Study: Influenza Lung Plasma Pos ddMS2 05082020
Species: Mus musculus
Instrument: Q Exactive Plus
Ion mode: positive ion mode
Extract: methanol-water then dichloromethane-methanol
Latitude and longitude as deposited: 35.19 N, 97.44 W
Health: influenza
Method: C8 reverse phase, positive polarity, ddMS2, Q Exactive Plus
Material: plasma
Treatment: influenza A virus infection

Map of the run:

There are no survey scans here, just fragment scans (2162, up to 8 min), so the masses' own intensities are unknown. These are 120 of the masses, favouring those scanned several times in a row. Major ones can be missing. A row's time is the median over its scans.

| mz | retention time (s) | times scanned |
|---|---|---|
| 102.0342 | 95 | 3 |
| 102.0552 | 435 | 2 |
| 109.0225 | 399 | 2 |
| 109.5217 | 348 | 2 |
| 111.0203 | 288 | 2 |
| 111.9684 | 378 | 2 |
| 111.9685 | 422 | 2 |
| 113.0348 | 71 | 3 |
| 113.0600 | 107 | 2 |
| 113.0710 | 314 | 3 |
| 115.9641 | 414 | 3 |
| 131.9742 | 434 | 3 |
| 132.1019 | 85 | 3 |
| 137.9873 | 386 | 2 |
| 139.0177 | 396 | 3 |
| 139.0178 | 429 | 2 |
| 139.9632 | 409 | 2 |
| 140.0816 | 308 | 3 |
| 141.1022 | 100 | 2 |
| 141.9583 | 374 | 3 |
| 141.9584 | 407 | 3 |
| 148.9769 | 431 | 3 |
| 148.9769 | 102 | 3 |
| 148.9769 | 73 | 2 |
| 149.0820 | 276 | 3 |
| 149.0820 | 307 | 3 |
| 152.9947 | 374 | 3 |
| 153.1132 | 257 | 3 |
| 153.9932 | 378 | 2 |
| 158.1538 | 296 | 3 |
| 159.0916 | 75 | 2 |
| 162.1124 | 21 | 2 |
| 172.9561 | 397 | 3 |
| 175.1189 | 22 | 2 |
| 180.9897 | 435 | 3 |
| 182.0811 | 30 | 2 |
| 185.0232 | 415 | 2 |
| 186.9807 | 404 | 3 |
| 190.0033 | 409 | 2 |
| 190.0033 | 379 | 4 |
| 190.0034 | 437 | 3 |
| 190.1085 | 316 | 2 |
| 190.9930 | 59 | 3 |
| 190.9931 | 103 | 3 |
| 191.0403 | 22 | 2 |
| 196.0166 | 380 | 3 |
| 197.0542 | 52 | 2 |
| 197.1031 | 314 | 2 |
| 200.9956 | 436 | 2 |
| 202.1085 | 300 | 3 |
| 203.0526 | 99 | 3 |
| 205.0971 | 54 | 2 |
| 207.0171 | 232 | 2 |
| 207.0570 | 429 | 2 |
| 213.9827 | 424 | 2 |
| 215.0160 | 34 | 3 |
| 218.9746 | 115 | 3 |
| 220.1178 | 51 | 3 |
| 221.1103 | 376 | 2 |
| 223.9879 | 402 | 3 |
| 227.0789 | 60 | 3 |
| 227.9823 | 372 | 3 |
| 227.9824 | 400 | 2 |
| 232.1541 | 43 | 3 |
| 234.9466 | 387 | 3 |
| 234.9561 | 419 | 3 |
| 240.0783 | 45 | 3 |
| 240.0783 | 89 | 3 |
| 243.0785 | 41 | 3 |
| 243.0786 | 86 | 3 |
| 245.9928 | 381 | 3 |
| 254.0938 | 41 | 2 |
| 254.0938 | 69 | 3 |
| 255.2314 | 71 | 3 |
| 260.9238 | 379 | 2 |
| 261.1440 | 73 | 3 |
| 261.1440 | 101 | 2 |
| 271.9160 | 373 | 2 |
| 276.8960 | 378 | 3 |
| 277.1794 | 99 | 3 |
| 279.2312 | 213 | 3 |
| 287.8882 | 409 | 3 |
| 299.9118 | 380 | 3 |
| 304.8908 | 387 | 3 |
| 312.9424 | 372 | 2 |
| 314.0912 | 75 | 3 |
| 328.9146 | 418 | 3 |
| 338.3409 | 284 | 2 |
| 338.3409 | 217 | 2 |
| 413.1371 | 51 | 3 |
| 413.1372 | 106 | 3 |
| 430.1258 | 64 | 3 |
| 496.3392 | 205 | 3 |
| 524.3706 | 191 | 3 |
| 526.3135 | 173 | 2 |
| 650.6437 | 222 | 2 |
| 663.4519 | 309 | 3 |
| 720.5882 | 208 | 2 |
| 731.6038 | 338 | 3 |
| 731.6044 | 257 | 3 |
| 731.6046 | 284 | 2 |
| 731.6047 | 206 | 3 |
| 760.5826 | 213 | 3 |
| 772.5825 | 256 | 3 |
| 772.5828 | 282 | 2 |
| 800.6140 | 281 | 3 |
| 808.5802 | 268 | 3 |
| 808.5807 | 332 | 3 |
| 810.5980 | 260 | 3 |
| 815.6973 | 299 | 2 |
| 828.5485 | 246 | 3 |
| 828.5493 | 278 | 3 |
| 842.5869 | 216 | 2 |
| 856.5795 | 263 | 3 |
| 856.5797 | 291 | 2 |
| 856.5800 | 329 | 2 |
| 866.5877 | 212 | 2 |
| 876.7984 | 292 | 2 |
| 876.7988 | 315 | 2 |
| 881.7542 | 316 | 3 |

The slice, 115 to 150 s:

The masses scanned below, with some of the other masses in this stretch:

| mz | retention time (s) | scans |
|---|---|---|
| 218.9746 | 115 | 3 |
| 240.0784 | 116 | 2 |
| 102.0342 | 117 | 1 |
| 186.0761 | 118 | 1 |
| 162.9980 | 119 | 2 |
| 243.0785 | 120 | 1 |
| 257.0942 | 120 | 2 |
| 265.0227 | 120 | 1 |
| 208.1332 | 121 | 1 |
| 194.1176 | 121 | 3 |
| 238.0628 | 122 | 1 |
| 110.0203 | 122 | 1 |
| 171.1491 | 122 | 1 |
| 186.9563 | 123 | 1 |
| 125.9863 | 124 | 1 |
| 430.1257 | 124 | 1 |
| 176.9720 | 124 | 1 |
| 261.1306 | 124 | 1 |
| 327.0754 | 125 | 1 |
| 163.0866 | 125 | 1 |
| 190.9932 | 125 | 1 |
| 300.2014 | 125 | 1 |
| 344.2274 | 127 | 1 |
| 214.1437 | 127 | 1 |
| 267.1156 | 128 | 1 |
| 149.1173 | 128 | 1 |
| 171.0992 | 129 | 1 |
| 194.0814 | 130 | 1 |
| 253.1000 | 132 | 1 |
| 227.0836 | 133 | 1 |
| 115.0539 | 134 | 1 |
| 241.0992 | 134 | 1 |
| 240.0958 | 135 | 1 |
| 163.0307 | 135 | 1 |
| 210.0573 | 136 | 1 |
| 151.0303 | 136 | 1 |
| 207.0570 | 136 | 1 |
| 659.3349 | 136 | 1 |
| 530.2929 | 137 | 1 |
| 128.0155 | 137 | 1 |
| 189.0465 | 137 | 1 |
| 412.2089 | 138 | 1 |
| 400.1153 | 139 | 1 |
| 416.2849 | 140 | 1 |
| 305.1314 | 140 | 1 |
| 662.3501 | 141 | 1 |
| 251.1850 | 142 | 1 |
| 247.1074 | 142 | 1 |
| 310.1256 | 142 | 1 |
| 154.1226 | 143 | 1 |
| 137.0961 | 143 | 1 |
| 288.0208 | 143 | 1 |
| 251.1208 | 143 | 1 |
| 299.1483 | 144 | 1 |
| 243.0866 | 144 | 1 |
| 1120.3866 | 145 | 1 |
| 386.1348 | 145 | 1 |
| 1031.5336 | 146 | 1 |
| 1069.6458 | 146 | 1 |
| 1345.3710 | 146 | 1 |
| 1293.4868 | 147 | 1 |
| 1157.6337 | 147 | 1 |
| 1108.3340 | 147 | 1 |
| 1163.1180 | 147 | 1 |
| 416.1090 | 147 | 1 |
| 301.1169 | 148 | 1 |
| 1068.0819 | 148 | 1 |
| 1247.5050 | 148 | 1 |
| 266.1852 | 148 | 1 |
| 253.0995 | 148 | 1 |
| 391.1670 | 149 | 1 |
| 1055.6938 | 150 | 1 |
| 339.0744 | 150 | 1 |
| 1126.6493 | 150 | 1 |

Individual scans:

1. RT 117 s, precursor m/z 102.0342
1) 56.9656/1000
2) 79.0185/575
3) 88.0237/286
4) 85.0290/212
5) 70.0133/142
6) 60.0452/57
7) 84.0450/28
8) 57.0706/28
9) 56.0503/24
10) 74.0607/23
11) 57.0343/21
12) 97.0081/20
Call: Not annotated.

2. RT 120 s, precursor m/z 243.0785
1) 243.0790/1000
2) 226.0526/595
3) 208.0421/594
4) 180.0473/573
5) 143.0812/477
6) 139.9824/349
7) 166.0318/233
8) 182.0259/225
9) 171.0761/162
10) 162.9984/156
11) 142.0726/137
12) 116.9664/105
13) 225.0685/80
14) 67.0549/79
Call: Reads as iron adduct ion (FeC9H19N2O2+). (p = 0.89)

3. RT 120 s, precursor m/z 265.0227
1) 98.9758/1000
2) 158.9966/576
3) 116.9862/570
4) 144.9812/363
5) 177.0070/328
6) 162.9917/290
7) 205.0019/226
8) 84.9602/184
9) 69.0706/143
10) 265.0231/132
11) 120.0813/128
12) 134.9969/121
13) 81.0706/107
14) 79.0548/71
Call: Reads as calcium adduct ion (CaC7H13O8+). This scan alone may not settle the call. (p = 0.90)

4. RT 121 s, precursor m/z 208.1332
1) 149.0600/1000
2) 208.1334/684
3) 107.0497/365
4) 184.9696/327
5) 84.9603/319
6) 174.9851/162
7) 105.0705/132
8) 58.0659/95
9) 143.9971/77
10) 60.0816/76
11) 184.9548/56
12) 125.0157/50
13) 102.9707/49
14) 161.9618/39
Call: Best ion formula, uncertain: C12H18NO2+. This scan alone may not settle the call. (p = 0.87).
Peaks: 58.0659: C3H8N+ (C9H10O2 lost); 60.0816: C3H10N+ (C9H8O2 lost); 105.0705: C8H9+ (C4H9NO2 lost); 107.0497: C7H7O+ (C5H11NO lost); 149.0600: C9H9O2+ (C3H9N lost); 208.1334: C12H18NO2+ precursor

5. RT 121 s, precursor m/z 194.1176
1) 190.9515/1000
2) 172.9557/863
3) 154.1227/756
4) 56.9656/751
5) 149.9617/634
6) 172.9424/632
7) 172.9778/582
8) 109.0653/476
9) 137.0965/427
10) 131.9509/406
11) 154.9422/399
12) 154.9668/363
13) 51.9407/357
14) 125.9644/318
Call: Best ion formula, uncertain: C11H16NO2+. This scan alone may not settle the call. Much of the strong signal is not assigned to this ion.

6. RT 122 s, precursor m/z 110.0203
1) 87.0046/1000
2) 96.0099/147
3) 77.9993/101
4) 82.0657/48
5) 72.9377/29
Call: Reads as inorganic or metal-containing ion. This scan alone may not settle the call. (p = 0.90)

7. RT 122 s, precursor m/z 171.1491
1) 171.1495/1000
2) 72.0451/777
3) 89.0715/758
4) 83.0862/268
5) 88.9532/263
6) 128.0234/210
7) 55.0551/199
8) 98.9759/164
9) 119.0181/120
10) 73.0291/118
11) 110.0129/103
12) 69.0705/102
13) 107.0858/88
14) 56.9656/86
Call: [M+H]+ of C9H18N2O; best candidate, uncertain: 3-Cyclohexyl-1,1-dimethylurea, CN(C)C(=O)NC1CCCCC1. (p = 0.53).
Possible structures for C9H18N2O [M+H]+ (probability): 3-Cyclohexyl-1,1-dimethylurea, CN(C)C(=O)NC1CCCCC1: 0.53; not listed: 0.47
Peaks: 55.0551: C4H7+ (C5H12N2O lost); 69.0705: C5H9+ (C4H10N2O lost); 72.0451: C3H6NO+ (C6H13N lost); 83.0862: C6H11+ (C3H8N2O lost); 89.0715: C3H9N2O+ (C6H10 lost); 107.0858: C8H11+; 171.1495: C9H19N2O+ precursor

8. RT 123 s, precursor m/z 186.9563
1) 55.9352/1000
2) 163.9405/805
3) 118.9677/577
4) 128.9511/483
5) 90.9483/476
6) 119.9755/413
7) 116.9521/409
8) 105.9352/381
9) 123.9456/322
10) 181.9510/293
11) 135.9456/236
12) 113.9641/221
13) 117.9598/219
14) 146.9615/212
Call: Reads as inorganic or metal-containing ion. (p = 0.80)

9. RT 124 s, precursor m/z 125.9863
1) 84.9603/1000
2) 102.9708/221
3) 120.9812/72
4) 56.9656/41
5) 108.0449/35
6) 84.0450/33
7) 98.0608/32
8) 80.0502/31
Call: Reads as calcium adduct ion (CaC3H4NO2+). (p = 0.65)

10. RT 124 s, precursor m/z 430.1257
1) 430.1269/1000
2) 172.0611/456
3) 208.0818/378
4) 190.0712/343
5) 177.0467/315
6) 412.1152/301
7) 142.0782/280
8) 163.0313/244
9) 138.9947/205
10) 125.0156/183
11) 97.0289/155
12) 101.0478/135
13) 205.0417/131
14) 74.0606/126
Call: Small ions: 97.0289 C5H5O2+, 74.0606 C3H8NO+. Tentative formulas, best first: C19H25ClNO8+, score 0.26.

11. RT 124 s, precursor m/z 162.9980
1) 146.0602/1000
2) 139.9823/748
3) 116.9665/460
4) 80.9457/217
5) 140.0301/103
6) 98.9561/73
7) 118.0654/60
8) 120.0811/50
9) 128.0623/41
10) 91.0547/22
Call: Reads as inorganic or metal-containing ion. This scan alone may not settle the call. (p = 0.78)

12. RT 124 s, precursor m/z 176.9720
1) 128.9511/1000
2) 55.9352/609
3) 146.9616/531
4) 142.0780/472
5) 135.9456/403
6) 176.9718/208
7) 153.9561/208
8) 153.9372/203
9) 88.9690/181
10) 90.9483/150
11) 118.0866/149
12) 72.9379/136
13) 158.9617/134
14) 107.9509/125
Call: Reads as inorganic or metal-containing ion. (p = 0.80)

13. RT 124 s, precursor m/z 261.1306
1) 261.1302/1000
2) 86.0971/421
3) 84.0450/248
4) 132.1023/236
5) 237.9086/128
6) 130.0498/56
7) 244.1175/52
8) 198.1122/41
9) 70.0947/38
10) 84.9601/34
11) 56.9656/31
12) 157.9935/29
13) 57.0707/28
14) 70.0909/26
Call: Reads as inorganic or metal-containing ion. This scan alone may not settle the call. (p = 0.78)

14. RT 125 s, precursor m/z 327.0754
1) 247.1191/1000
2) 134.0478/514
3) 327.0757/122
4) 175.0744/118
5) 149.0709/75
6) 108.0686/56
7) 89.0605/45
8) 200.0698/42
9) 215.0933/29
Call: Neutral losses: SO3 to 247.1191. Tentative formulas, best first: C12H15N4O5S+, score 0.69. If right, neutral C12H14N4O5S, [M+H]+. If C12H15N4O5S+: assigned product ions: 247.1191 C12H15N4O2+, 149.0709 C8H9N2O+, 89.0605 C4H9O2+.

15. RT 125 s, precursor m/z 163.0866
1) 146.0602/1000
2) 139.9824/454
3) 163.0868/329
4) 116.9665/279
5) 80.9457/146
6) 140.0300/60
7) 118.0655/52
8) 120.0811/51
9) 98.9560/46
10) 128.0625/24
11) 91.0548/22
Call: The ion is C9H11N2O+. (p = 0.99).
Peaks: 118.0655: C8H8N+ (CH3NO lost); 120.0811: C8H10N+ (HNCO lost); 146.0602: C9H8NO+ (NH3 lost); 163.0868: C9H11N2O+ precursor

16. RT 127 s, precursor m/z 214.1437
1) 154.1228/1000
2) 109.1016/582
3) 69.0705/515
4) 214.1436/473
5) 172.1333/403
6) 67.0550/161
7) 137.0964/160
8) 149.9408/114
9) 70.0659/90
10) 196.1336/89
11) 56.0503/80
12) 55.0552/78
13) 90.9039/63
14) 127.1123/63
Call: The ion is C11H20NO3+. (p = 1.00).
Peaks: 55.0552: C4H7+ (C7H13NO3 lost); 56.0503: C3H6N+ (C8H14O3 lost); 67.0550: C5H7+ (C6H13NO3 lost); 69.0705: C5H9+ (C6H11NO3 lost); 70.0659: C4H8N+ (C7H12O3 lost); 109.1016: C8H13+ (C3H7NO3 lost); 127.1123: C8H15O+ (C3H5NO2 lost); 137.0964: C9H13O+ (C2H7NO2 lost); 154.1228: C9H16NO+ (C2H4O2 lost); 172.1333: C9H18NO2+ (C2H2O lost); 196.1336: C11H18NO2+ (H2O lost); 214.1436: C11H20NO3+ precursor

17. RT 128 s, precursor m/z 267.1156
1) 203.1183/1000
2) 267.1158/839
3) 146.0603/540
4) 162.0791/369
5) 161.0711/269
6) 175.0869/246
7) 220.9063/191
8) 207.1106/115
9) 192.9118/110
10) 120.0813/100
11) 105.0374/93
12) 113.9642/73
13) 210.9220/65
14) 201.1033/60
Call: Formula C13H18N2O2S ([M+H]+), rings plus double bonds: 6. No structure assigned.
Peaks: 105.0374: C4H9OS+ (C9H10N2O lost); 113.9642: C3NO2S+ (C10H19N lost); 120.0813: C8H10N+ (C5H9NO2S lost); 146.0603: C9H8NO+ (C4H11NOS lost); 161.0711: C9H9N2O+ (C4H10OS lost); 162.0791: C9H10N2O+•; 175.0869: C10H11N2O+ (C3H8OS lost); 201.1033: C12H13N2O+; 203.1183: C12H15N2O+ (CH4OS lost); 267.1158: C13H19N2O2S+ precursor

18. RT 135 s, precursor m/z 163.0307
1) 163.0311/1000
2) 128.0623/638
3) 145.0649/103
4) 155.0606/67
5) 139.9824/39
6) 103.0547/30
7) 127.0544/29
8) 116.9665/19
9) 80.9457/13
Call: Ion C10H8Cl+, likely [M+H]+ of C10H7Cl; structure open. (p = 0.96).
Peaks: 103.0547: C8H7+ (C2HCl lost); 127.0544: C10H7+ (HCl lost); 128.0623: C10H8+•; 163.0311: C10H8Cl+ precursor

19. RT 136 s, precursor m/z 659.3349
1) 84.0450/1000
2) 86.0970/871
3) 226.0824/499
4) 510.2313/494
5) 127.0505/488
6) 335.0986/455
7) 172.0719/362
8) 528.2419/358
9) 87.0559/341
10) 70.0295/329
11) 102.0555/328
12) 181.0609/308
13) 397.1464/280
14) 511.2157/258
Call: Ion C27H47N8O11+, likely [M+H]+ of C27H46N8O11; structure open. (p = 0.97).
Peaks: 70.0295: C3H4NO+; 84.0450: C4H6NO+; 86.0970: C5H12N+; 87.0559: C3H7N2O+; 102.0555: C4H8NO2+; 127.0505: C5H7N2O2+; 172.0719: C6H10N3O3+; 181.0609: C8H9N2O3+; 226.0824: C9H12N3O4+; 510.2313: C21H32N7O8+ (C6H15NO3 lost); 511.2157: C21H31N6O9+ (C6H16N2O2 lost); 528.2419: C21H34N7O9+ (C6H13NO2 lost)

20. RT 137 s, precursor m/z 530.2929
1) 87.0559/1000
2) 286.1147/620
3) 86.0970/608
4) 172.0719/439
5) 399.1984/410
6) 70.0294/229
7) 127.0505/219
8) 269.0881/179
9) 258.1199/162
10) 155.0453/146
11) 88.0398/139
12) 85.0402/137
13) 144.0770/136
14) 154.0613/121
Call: Ion C22H40N7O8+, likely [M+H]+ of C22H39N7O8; structure open. (p = 0.99).
Peaks: 70.0294: C3H4NO+; 85.0402: C3H5N2O+; 86.0970: C5H12N+; 87.0559: C3H7N2O+; 88.0398: C3H6NO2+; 127.0505: C5H7N2O2+; 144.0770: C5H10N3O2+; 154.0613: C6H8N3O2+; 155.0453: C6H7N2O3+; 172.0719: C6H10N3O3+; 286.1147: C10H16N5O5+; 399.1984: C16H27N6O6+ (C6H13NO2 lost)

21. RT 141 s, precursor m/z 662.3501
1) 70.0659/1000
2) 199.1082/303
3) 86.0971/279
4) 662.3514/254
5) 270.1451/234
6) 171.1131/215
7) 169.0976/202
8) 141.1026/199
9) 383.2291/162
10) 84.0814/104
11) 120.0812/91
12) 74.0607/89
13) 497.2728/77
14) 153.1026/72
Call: Best ion formula, uncertain: C31H48N7O9+. (p = 0.52).
Peaks: 70.0659: C4H8N+; 74.0607: C3H8NO+; 84.0814: C5H10N+; 86.0971: C5H12N+; 120.0812: C8H10N+; 141.1026: C7H13N2O+; 153.1026: C8H13N2O+; 169.0976: C8H13N2O2+; 171.1131: C8H15N2O2+; 199.1082: C9H15N2O3+; 270.1451: C12H20N3O4+; 497.2728: C22H37N6O7+ (C9H11NO2 lost); 662.3514: C31H48N7O9+ precursor

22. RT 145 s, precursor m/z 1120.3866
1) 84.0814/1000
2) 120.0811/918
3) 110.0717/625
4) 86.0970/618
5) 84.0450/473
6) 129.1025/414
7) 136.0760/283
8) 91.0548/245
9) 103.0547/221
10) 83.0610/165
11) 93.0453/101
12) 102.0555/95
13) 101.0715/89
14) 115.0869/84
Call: Small ions: 120.0811 C8H10N+, 115.0869 C5H11N2O+, 110.0717 C5H8N3+, 103.0547 C8H7+, 102.0555 C4H8NO2+, 101.0715 C4H9N2O+, 93.0453 C5H5N2+, 91.0548 C7H7+, 86.0970 C5H12N+, 84.0814 C5H10N+, 84.0450 C4H6NO+, 83.0610 C4H7N2+. Commonly read as 120.0811 (phenylalanine immonium), 110.0717 (histidine immonium), 91.0548 (benzyl or tropylium), though other structures fit.

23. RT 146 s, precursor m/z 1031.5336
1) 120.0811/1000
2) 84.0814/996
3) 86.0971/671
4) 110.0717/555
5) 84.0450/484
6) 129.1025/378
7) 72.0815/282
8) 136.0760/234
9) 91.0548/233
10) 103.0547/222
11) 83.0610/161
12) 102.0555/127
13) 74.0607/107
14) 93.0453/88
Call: Small ions: 120.0811 C8H10N+, 110.0717 C5H8N3+, 103.0547 C8H7+, 102.0555 C4H8NO2+, 93.0453 C5H5N2+, 91.0548 C7H7+, 86.0971 C5H12N+, 84.0814 C5H10N+, 84.0450 C4H6NO+, 83.0610 C4H7N2+, 74.0607 C3H8NO+, 72.0815 C4H10N+. Commonly read as 120.0811 (phenylalanine immonium), 110.0717 (histidine immonium), 91.0548 (benzyl or tropylium), though other structures fit.

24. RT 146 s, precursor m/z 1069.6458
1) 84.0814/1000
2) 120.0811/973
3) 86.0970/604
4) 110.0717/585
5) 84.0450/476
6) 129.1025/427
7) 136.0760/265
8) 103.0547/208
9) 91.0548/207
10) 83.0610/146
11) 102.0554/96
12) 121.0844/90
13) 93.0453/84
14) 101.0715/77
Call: Small ions: 120.0811 C8H10N+, 110.0717 C5H8N3+, 103.0547 C8H7+, 102.0554 C4H8NO2+, 101.0715 C4H9N2O+, 93.0453 C5H5N2+, 91.0548 C7H7+, 86.0970 C5H12N+, 84.0814 C5H10N+, 84.0450 C4H6NO+, 83.0610 C4H7N2+. Commonly read as 120.0811 (phenylalanine immonium), 110.0717 (histidine immonium), 91.0548 (benzyl or tropylium), though other structures fit.

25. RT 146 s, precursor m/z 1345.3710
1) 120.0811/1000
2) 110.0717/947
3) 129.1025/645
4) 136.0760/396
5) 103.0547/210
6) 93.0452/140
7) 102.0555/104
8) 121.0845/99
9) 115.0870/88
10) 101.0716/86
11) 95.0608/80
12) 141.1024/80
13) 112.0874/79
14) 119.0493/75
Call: Small ions: 120.0811 C8H10N+, 115.0870 C5H11N2O+, 112.0874 C5H10N3+, 110.0717 C5H8N3+, 103.0547 C8H7+, 102.0555 C4H8NO2+, 101.0716 C4H9N2O+, 95.0608 C5H7N2+, 93.0452 C5H5N2+. Commonly read as 120.0811 (phenylalanine immonium), 110.0717 (histidine immonium), though other structures fit.

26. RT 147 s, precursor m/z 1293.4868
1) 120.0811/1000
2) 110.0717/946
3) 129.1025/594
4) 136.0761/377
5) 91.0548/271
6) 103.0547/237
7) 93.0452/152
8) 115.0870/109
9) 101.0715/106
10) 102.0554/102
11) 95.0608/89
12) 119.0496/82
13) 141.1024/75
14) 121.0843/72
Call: Small ions: 120.0811 C8H10N+, 115.0870 C5H11N2O+, 110.0717 C5H8N3+, 103.0547 C8H7+, 102.0554 C4H8NO2+, 101.0715 C4H9N2O+, 95.0608 C5H7N2+, 93.0452 C5H5N2+, 91.0548 C7H7+. Commonly read as 120.0811 (phenylalanine immonium), 110.0717 (histidine immonium), 91.0548 (benzyl or tropylium), though other structures fit.

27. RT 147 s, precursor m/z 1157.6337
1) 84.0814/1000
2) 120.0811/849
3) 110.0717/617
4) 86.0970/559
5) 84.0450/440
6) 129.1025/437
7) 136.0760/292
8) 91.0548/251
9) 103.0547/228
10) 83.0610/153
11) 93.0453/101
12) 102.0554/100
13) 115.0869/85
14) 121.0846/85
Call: Small ions: 120.0811 C8H10N+, 115.0869 C5H11N2O+, 110.0717 C5H8N3+, 103.0547 C8H7+, 102.0554 C4H8NO2+, 93.0453 C5H5N2+, 91.0548 C7H7+, 86.0970 C5H12N+, 84.0814 C5H10N+, 84.0450 C4H6NO+, 83.0610 C4H7N2+. Commonly read as 120.0811 (phenylalanine immonium), 110.0717 (histidine immonium), 91.0548 (benzyl or tropylium), though other structures fit.

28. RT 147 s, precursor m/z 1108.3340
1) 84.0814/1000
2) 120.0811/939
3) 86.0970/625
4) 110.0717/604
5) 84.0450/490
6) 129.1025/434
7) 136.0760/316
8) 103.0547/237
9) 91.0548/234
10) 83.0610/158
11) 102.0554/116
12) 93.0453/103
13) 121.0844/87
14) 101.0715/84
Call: Small ions: 120.0811 C8H10N+, 110.0717 C5H8N3+, 103.0547 C8H7+, 102.0554 C4H8NO2+, 101.0715 C4H9N2O+, 93.0453 C5H5N2+, 91.0548 C7H7+, 86.0970 C5H12N+, 84.0814 C5H10N+, 84.0450 C4H6NO+, 83.0610 C4H7N2+. Commonly read as 120.0811 (phenylalanine immonium), 110.0717 (histidine immonium), 91.0548 (benzyl or tropylium), though other structures fit.

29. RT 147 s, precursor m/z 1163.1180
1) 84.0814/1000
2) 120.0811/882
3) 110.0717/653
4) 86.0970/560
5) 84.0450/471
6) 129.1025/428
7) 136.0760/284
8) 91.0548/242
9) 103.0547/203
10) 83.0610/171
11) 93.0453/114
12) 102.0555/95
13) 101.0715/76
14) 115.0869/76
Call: Small ions: 120.0811 C8H10N+, 115.0869 C5H11N2O+, 110.0717 C5H8N3+, 103.0547 C8H7+, 102.0555 C4H8NO2+, 101.0715 C4H9N2O+, 93.0453 C5H5N2+, 91.0548 C7H7+, 86.0970 C5H12N+, 84.0814 C5H10N+, 84.0450 C4H6NO+, 83.0610 C4H7N2+. Commonly read as 120.0811 (phenylalanine immonium), 110.0717 (histidine immonium), 91.0548 (benzyl or tropylium), though other structures fit.

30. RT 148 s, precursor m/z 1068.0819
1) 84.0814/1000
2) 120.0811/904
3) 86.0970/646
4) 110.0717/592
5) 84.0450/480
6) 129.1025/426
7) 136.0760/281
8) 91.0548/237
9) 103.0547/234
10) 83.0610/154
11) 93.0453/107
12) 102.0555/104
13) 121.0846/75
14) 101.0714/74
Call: Small ions: 120.0811 C8H10N+, 110.0717 C5H8N3+, 103.0547 C8H7+, 102.0555 C4H8NO2+, 101.0714 C4H9N2O+, 93.0453 C5H5N2+, 91.0548 C7H7+, 86.0970 C5H12N+, 84.0814 C5H10N+, 84.0450 C4H6NO+, 83.0610 C4H7N2+. Commonly read as 120.0811 (phenylalanine immonium), 110.0717 (histidine immonium), 91.0548 (benzyl or tropylium), though other structures fit.

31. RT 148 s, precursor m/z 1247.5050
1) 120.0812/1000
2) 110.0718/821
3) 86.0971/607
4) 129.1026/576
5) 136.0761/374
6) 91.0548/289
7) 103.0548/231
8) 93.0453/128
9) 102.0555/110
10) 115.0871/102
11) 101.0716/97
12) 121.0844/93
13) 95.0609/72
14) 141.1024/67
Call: Small ions: 120.0812 C8H10N+, 115.0871 C5H11N2O+, 110.0718 C5H8N3+, 103.0548 C8H7+, 102.0555 C4H8NO2+, 101.0716 C4H9N2O+, 95.0609 C5H7N2+, 93.0453 C5H5N2+, 91.0548 C7H7+, 86.0971 C5H12N+. Commonly read as 120.0812 (phenylalanine immonium), 110.0718 (histidine immonium), 91.0548 (benzyl or tropylium), though other structures fit.

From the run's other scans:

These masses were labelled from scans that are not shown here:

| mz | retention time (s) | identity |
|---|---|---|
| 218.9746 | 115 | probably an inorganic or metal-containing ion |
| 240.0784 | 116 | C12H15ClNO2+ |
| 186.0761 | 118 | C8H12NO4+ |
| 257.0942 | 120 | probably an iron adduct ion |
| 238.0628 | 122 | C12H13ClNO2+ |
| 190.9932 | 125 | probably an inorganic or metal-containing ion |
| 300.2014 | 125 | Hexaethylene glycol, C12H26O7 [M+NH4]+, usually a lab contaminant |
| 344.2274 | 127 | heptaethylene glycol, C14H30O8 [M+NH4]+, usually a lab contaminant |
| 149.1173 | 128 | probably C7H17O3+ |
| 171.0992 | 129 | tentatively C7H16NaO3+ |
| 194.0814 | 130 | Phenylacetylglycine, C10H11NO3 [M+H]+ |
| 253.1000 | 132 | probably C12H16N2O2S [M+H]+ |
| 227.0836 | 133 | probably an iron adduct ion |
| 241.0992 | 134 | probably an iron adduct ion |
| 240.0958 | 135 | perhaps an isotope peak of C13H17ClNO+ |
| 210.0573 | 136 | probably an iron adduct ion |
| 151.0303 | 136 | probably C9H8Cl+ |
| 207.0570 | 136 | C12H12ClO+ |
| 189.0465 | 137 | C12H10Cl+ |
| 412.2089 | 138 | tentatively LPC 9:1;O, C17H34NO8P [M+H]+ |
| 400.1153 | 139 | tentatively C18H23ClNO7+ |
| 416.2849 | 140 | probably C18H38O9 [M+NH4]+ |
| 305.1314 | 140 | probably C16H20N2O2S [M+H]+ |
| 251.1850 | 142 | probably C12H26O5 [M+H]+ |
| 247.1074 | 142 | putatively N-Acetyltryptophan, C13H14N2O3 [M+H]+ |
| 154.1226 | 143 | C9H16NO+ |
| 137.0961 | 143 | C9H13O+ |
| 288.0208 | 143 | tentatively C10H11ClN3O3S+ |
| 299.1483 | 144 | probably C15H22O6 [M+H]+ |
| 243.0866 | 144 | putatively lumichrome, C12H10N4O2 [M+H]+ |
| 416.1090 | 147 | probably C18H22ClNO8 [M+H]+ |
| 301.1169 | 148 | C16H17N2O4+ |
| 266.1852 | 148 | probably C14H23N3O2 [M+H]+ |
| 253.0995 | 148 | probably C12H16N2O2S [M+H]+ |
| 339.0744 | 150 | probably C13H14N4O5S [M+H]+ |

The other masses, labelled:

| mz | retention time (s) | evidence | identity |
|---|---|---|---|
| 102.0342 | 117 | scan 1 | not assigned |
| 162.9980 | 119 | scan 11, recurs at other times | probably an inorganic or metal-containing ion (perhaps background, or a peak's tail) |
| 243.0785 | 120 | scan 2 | probably an iron adduct ion |
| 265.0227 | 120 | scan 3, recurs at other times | probably a calcium adduct ion (perhaps background, or a peak's tail) |
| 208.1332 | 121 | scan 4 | tentatively C12H18NO2+ |
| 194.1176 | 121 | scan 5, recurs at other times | tentatively C11H16NO2+ (the spectrum may be mixed) (perhaps background, or a peak's tail) |
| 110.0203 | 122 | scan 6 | probably an inorganic or metal-containing ion |
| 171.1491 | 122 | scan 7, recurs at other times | tentatively 3-Cyclohexyl-1,1-dimethylurea, C9H18N2O [M+H]+ (perhaps background, or a peak's tail) |
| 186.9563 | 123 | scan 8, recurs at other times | probably an inorganic or metal-containing ion (perhaps background, or a peak's tail) |
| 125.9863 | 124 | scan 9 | probably a calcium adduct ion |
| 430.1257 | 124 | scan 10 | not assigned |
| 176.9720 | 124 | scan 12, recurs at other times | probably an inorganic or metal-containing ion (perhaps background, or a peak's tail) |
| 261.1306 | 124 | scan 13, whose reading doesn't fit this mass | not assigned |
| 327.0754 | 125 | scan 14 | not assigned |
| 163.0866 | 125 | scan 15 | C9H11N2O+ |
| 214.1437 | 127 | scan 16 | C11H20NO3+ |
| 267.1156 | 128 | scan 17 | probably C13H18N2O2S [M+H]+ |
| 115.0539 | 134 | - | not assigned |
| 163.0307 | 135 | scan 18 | probably C10H7Cl [M+H]+ |
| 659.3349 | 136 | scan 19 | probably C27H46N8O11 [M+H]+ |
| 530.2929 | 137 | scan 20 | probably C22H39N7O8 [M+H]+ |
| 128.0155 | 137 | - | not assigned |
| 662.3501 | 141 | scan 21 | tentatively C31H48N7O9+ |
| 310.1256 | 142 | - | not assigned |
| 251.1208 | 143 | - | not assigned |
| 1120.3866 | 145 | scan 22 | not assigned |
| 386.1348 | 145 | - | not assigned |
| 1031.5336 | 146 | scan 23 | not assigned |
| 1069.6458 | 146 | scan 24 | not assigned |
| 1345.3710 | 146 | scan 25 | not assigned |
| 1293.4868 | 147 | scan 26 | not assigned |
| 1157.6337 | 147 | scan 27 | not assigned |
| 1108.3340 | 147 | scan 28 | not assigned |
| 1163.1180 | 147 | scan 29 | not assigned |
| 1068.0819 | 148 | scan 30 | not assigned |
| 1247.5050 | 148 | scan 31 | not assigned |
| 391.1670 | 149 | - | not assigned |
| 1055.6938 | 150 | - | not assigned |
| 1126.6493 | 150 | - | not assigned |